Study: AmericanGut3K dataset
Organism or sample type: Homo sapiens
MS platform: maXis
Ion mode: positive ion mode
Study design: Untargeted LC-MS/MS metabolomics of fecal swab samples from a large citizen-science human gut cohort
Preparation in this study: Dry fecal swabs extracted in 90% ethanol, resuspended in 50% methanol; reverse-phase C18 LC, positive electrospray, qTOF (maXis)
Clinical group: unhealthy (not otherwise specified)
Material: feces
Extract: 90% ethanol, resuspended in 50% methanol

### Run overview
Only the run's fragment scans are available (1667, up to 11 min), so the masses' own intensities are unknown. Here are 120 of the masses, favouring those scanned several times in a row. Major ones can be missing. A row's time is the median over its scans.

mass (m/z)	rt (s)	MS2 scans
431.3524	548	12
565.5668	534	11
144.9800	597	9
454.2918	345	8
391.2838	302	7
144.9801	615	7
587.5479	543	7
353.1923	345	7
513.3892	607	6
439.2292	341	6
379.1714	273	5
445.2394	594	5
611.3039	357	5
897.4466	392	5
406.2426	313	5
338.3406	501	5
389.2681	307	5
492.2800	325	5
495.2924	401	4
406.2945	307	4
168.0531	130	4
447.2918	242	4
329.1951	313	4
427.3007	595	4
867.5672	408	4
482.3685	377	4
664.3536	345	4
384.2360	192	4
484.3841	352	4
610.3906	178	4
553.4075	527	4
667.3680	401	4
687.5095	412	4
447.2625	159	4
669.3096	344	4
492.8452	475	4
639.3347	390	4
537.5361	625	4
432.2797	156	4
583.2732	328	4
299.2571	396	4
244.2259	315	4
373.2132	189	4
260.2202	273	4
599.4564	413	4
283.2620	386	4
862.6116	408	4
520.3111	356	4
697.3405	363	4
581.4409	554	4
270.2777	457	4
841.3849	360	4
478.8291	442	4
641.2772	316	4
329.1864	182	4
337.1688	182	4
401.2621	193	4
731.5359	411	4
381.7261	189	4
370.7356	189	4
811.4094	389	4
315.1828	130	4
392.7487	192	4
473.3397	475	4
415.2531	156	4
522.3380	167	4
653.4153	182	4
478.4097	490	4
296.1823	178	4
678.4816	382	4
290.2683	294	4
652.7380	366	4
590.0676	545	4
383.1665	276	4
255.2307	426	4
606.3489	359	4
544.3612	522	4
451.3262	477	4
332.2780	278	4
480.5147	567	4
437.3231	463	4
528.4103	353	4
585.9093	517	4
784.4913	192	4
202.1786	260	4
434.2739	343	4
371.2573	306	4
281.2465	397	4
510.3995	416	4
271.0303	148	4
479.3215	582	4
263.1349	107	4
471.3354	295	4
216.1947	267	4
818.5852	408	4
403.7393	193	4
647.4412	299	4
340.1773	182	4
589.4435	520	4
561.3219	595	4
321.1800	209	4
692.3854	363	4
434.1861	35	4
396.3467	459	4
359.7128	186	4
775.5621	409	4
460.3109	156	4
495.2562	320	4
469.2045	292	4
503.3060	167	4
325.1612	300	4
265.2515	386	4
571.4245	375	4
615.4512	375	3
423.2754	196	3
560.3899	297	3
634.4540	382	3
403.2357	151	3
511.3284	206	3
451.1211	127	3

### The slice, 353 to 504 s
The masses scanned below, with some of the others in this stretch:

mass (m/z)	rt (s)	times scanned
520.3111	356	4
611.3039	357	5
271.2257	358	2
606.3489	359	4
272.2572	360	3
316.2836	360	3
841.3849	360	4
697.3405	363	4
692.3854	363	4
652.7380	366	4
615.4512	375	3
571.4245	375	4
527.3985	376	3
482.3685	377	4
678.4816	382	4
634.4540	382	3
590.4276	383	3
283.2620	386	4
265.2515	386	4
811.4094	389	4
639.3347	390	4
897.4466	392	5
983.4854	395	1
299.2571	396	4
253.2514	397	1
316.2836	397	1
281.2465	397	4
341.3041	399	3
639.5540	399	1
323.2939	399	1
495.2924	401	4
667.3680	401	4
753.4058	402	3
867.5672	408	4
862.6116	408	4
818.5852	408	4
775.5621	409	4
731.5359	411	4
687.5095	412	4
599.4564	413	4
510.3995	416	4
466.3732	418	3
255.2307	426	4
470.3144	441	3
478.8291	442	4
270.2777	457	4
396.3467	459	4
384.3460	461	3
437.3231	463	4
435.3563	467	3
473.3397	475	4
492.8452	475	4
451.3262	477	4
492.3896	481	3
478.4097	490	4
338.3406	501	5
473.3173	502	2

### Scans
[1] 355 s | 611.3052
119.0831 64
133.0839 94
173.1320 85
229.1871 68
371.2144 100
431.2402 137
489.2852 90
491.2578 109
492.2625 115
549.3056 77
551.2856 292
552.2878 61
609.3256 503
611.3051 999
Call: Tentative composition C29H48NaO12+. This scan alone may not settle the call.

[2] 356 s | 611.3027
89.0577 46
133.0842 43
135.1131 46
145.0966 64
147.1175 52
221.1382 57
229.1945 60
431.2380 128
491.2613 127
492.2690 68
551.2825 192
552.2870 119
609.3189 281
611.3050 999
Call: Tentative composition C29H48NaO12+. This scan alone may not settle the call. Confidence 0.77.
Peak formulas, by exact mass:
m/z 147.1175 C11H15+
m/z 221.1382 C10H21O5+
m/z 229.1945 C17H25+
m/z 431.2380 C23H36NaO6+
m/z 551.2825 C27H44NaO10+ (C2H4O2 lost)
m/z 552.2870 C27H45NaO10+•
m/z 611.3050 C29H48NaO12+ (precursor)

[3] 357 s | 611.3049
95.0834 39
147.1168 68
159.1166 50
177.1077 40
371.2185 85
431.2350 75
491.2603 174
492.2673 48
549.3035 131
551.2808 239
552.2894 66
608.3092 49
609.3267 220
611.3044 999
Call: Tentative composition C29H48NaO12+. This scan alone may not settle the call. Confidence 0.88.
Peak formulas, by exact mass:
m/z 147.1168 C11H15+
m/z 159.1166 C12H15+
m/z 371.2185 C21H32NaO4+
m/z 492.2673 C25H41NaO8+•
m/z 549.3035 C28H46NaO9+ (CH2O3 lost)
m/z 551.2808 C27H44NaO10+ (C2H4O2 lost)
m/z 611.3044 C29H48NaO12+ (precursor)

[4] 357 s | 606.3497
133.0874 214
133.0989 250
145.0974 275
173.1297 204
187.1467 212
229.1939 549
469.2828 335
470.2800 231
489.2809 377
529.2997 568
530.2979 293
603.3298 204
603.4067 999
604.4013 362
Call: Tentative composition C29H52NO12+. This scan alone may not settle the call.

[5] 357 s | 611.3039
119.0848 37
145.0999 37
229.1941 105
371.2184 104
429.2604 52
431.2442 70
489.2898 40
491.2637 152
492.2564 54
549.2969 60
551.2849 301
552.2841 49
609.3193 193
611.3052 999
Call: Tentative composition C29H48NaO12+. This scan alone may not settle the call. Confidence 0.80.
Peak formulas, by exact mass:
m/z 119.0848 C9H11+
m/z 145.0999 C11H13+
m/z 229.1941 C17H25+
m/z 371.2184 C21H32NaO4+
m/z 489.2898 C21H45O12+
m/z 491.2637 C27H39O8+
m/z 492.2564 C23H40O11+•
m/z 611.3052 C29H48NaO12+ (precursor)

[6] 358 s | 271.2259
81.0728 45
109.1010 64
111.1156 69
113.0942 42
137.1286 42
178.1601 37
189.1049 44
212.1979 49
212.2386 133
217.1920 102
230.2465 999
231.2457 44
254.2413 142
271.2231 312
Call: Tentative composition C16H31O3+. This scan alone may not settle the call. Much of the strong signal is not assigned to this ion.

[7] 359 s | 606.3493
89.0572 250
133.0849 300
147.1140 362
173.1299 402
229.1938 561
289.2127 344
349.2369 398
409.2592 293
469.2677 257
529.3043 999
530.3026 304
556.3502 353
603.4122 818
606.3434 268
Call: Tentative composition C29H52NO12+. This scan alone may not settle the call.

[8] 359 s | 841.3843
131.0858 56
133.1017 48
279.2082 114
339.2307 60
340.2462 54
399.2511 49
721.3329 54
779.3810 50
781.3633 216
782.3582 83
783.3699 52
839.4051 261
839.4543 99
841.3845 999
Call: Tentative composition C41H54N8NaO10+. This scan alone may not settle the call. Confidence 0.79.
Peak formulas, by exact mass:
m/z 131.0858 C10H11+
m/z 133.1017 C10H13+
m/z 779.3810 C40H52N8NaO7+ (CH2O3 lost)
m/z 781.3633 C39H50N8NaO8+ (C2H4O2 lost)
m/z 782.3582 C40H51N6NaO9+•
m/z 841.3845 C41H54N8NaO10+ (precursor)

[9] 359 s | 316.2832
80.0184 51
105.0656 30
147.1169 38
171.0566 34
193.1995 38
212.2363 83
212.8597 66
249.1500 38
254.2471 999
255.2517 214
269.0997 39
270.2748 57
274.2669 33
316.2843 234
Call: Likely formula C18H37NO3 ([M+H]+, ion C18H38NO3+). This scan alone may not settle the call. Confidence 0.84.
Peak formulas, by exact mass:
m/z 212.2363 C14H30N+
m/z 254.2471 C16H32NO+ (C2H6O2 lost)
m/z 316.2843 C18H38NO3+ (precursor)

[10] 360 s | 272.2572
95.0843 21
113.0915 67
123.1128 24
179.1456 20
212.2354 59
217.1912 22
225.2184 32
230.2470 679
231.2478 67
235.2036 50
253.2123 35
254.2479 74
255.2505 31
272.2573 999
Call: Likely formula C16H33NO2 ([M+H]+, ion C16H34NO2+). This scan alone may not settle the call. Confidence 0.70.
Peak formulas, by exact mass:
m/z 230.2470 C14H32NO+ (C2H2O lost)
m/z 254.2479 C16H32NO+ (H2O lost)
m/z 272.2573 C16H34NO2+ (precursor)

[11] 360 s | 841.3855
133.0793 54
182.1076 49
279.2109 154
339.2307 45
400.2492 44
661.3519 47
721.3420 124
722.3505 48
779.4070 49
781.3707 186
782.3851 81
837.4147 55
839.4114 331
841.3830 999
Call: Tentative composition C41H54N8NaO10+. This scan alone may not settle the call. Confidence 0.79.
Peak formulas, by exact mass:
m/z 182.1076 C14H14+•
m/z 279.2109 C21H27+
m/z 781.3707 C40H52N7NaO8+•
m/z 782.3851 C40H53N7NaO8+ (CHNO2 lost)
m/z 841.3830 C41H54N8NaO10+ (precursor)

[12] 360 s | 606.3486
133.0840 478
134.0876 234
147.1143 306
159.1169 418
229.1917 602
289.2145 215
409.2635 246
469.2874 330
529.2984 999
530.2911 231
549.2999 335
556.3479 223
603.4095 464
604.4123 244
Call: Tentative composition C29H52NO12+. Much of the strong signal is not assigned to this ion.

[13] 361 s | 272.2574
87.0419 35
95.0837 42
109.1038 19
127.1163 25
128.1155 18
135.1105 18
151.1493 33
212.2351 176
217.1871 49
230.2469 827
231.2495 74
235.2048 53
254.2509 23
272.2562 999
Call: Likely formula C16H33NO2 ([M+H]+, ion C16H34NO2+). This scan alone may not settle the call. Confidence 0.89.
Peak formulas, by exact mass:
m/z 230.2469 C14H32NO+ (C2H2O lost)
m/z 272.2562 C16H34NO2+ (precursor)
Candidates for C16H33NO2 [M+H]+, with the chance of each:
6% CC(=O)NCCCCCCCCCCCCCCO (in silico)
4% CCCCCCCCCCCCC(CO)NC(C)=O (in silico)
90% something else

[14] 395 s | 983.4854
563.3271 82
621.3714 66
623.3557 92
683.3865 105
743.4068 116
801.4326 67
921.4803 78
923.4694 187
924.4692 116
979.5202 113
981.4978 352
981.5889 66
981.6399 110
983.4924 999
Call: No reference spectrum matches. No formula scored well.

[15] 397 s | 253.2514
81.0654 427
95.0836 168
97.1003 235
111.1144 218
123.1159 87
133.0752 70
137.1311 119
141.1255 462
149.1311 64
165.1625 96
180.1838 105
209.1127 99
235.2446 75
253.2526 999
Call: The ion is C17H33O+. This scan alone may not settle the call. Much of the strong signal is not assigned to this ion.

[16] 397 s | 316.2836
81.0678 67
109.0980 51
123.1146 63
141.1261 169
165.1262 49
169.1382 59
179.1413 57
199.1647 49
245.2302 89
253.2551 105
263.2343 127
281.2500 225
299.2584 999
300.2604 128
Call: Tentative composition C18H38NO3+. This ion alone may not settle the call. Confidence 0.65.
Peak formulas, by exact mass:
m/z 141.1261 C9H17O+
m/z 165.1262 C11H17O+
m/z 299.2584 C18H35O3+ (NH3 lost)

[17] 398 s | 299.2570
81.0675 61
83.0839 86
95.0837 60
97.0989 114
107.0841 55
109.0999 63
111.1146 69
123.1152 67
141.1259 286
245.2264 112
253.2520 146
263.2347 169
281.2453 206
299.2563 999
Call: The ion is C18H35O3+. This scan alone may not settle the call.

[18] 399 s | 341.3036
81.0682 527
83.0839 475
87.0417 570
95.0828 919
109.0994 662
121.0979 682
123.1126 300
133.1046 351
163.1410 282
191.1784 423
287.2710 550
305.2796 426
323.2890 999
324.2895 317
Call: The ion is C21H41O3+. This scan alone may not settle the call. Much of the strong signal is not assigned to this ion.

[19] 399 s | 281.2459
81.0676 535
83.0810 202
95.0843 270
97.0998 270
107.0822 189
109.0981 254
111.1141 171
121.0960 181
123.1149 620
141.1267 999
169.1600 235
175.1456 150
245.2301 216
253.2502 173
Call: Tentative composition C18H33O2+. This scan alone may not settle the call. Much of the strong signal is not assigned to this ion.

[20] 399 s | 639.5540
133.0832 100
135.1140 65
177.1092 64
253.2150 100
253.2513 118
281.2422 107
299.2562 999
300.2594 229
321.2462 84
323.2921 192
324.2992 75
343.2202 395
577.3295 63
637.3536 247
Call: Tentative composition C39H75O6+.
Peak formulas, by exact mass:
m/z 253.2150 C16H29O2+
m/z 253.2513 C17H33O+
m/z 299.2562 C18H35O3+
m/z 323.2921 C21H39O2+

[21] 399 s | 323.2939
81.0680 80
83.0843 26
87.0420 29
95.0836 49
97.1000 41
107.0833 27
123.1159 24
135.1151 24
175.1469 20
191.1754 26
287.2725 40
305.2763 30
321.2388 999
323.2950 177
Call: The ion is C21H39O2+. This scan alone may not settle the call. Much of the strong signal is not assigned to this ion.

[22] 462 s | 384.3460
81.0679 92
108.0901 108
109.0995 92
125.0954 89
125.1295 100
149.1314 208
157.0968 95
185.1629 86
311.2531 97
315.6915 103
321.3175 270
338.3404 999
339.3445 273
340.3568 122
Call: The ion is C23H46NO3+. Confidence 0.98.
Peak formulas, by exact mass:
m/z 125.0954 C8H13O+
m/z 149.1314 C11H17+
m/z 338.3404 C22H44NO+ (CH2O2 lost)
m/z 340.3568 C22H46NO+ (CO2 lost)

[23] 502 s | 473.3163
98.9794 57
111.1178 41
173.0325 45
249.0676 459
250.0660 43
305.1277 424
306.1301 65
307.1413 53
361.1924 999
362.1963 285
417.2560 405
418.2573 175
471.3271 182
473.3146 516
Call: Likely formula C29H45O3P ([M+H]+, ion C29H46O3P+). Confidence 0.92. Likely class: Benzene and substituted derivatives.
Peak formulas, by exact mass:
m/z 249.0676 C13H14O3P+
m/z 305.1277 C17H22O3P+
m/z 361.1924 C21H30O3P+
m/z 417.2560 C25H38O3P+ (C4H8 lost)
m/z 473.3146 C29H46O3P+ (precursor)
Candidates for C29H45O3P [M+H]+, with the chance of each:
25% CC(C)(C)c1ccc(OP(C)(=O)Oc2ccc(C(C)(C)C)cc2C(C)(C)C)c(C(C)(C)C)c1
14% bis(2,4-ditert-butylphenyl) methyl phosphite, COP(Oc1ccc(C(C)(C)C)cc1C(C)(C)C)Oc1ccc(C(C)(C)C)cc1C(C)(C)C
11% Cc1cc(C(C)(C)C)c(OP(O)Oc2ccc(C(C)(C)C)cc2C(C)(C)C)c(C(C)(C)C)c1
50% something else

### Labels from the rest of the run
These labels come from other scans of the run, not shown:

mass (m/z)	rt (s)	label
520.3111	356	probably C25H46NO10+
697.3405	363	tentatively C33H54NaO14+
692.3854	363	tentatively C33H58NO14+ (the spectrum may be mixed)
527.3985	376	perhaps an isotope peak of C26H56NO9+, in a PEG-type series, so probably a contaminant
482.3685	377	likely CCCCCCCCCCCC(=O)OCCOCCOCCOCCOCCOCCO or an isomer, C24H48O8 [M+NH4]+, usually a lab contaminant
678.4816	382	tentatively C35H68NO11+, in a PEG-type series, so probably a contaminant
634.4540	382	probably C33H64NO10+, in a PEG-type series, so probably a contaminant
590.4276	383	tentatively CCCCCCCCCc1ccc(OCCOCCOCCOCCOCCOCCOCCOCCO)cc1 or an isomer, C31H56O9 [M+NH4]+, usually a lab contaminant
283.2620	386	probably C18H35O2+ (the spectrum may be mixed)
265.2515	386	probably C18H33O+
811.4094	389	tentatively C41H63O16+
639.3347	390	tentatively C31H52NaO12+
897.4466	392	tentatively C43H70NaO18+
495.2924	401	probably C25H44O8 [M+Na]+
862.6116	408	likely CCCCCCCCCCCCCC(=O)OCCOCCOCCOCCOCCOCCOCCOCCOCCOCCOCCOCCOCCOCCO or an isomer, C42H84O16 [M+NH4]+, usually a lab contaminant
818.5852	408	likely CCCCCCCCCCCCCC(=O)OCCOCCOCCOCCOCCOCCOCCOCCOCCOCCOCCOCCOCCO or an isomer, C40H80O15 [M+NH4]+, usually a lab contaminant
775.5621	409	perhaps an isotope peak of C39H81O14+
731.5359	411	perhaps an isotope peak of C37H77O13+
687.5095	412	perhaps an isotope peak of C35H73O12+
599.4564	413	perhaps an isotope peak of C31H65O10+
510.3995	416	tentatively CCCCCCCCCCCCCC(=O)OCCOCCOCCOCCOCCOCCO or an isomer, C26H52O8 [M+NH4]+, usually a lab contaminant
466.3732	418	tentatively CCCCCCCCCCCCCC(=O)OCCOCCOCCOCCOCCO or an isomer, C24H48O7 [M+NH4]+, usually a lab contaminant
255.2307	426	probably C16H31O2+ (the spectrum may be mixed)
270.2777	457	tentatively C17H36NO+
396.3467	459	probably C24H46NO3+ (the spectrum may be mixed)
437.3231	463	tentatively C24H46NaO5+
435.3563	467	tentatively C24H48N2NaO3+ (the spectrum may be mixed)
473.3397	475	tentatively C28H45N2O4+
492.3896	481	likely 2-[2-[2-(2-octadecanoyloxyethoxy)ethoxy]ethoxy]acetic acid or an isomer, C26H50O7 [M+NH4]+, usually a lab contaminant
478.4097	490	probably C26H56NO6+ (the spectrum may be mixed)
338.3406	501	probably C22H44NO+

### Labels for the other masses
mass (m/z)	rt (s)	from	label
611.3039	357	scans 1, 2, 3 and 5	tentatively C29H48NaO12+
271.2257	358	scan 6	tentatively C16H31O3+ (the spectrum may be mixed)
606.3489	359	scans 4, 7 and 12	tentatively C29H52NO12+
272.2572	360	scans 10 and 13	probably C16H33NO2 [M+H]+
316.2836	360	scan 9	probably C18H37NO3 [M+H]+
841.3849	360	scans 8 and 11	tentatively C41H54N8NaO10+
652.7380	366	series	probably a PEG-type polymer or detergent, one of a series with steps of C2H4O
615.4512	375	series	probably a PEG-type polymer or detergent, one of a series with steps of C2H4O
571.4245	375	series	probably a PEG-type polymer or detergent, one of a series with steps of C2H4O
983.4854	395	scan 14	unlabelled
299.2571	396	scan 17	probably C18H35O3+
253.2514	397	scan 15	probably C17H33O+ (the spectrum may be mixed)
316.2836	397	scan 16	tentatively C18H38NO3+
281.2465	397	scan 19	tentatively C18H33O2+ (the spectrum may be mixed)
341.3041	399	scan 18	probably C21H41O3+ (the spectrum may be mixed)
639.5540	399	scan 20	tentatively C39H75O6+
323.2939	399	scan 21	probably C21H39O2+ (the spectrum may be mixed)
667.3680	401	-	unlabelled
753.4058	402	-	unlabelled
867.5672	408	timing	probably [M+Na]+ of the molecule that gives 862.6116 (C42H84O16), usually a lab contaminant
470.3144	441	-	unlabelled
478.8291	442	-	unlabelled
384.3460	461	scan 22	C23H46NO3+
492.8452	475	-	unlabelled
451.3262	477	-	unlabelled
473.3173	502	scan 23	probably C29H45O3P [M+H]+

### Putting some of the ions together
- At 408 s, 2 masses probably come from one molecule, likely CCCCCCCCCCCCCC(=O)OCCOCCOCCOCCOCCOCCOCCOCCOCCOCCOCCOCCOCCOCCO or an isomer (C42H84O16), usually a lab contaminant: 862.6116 [M+NH4]+ and 867.5672 [M+Na]+.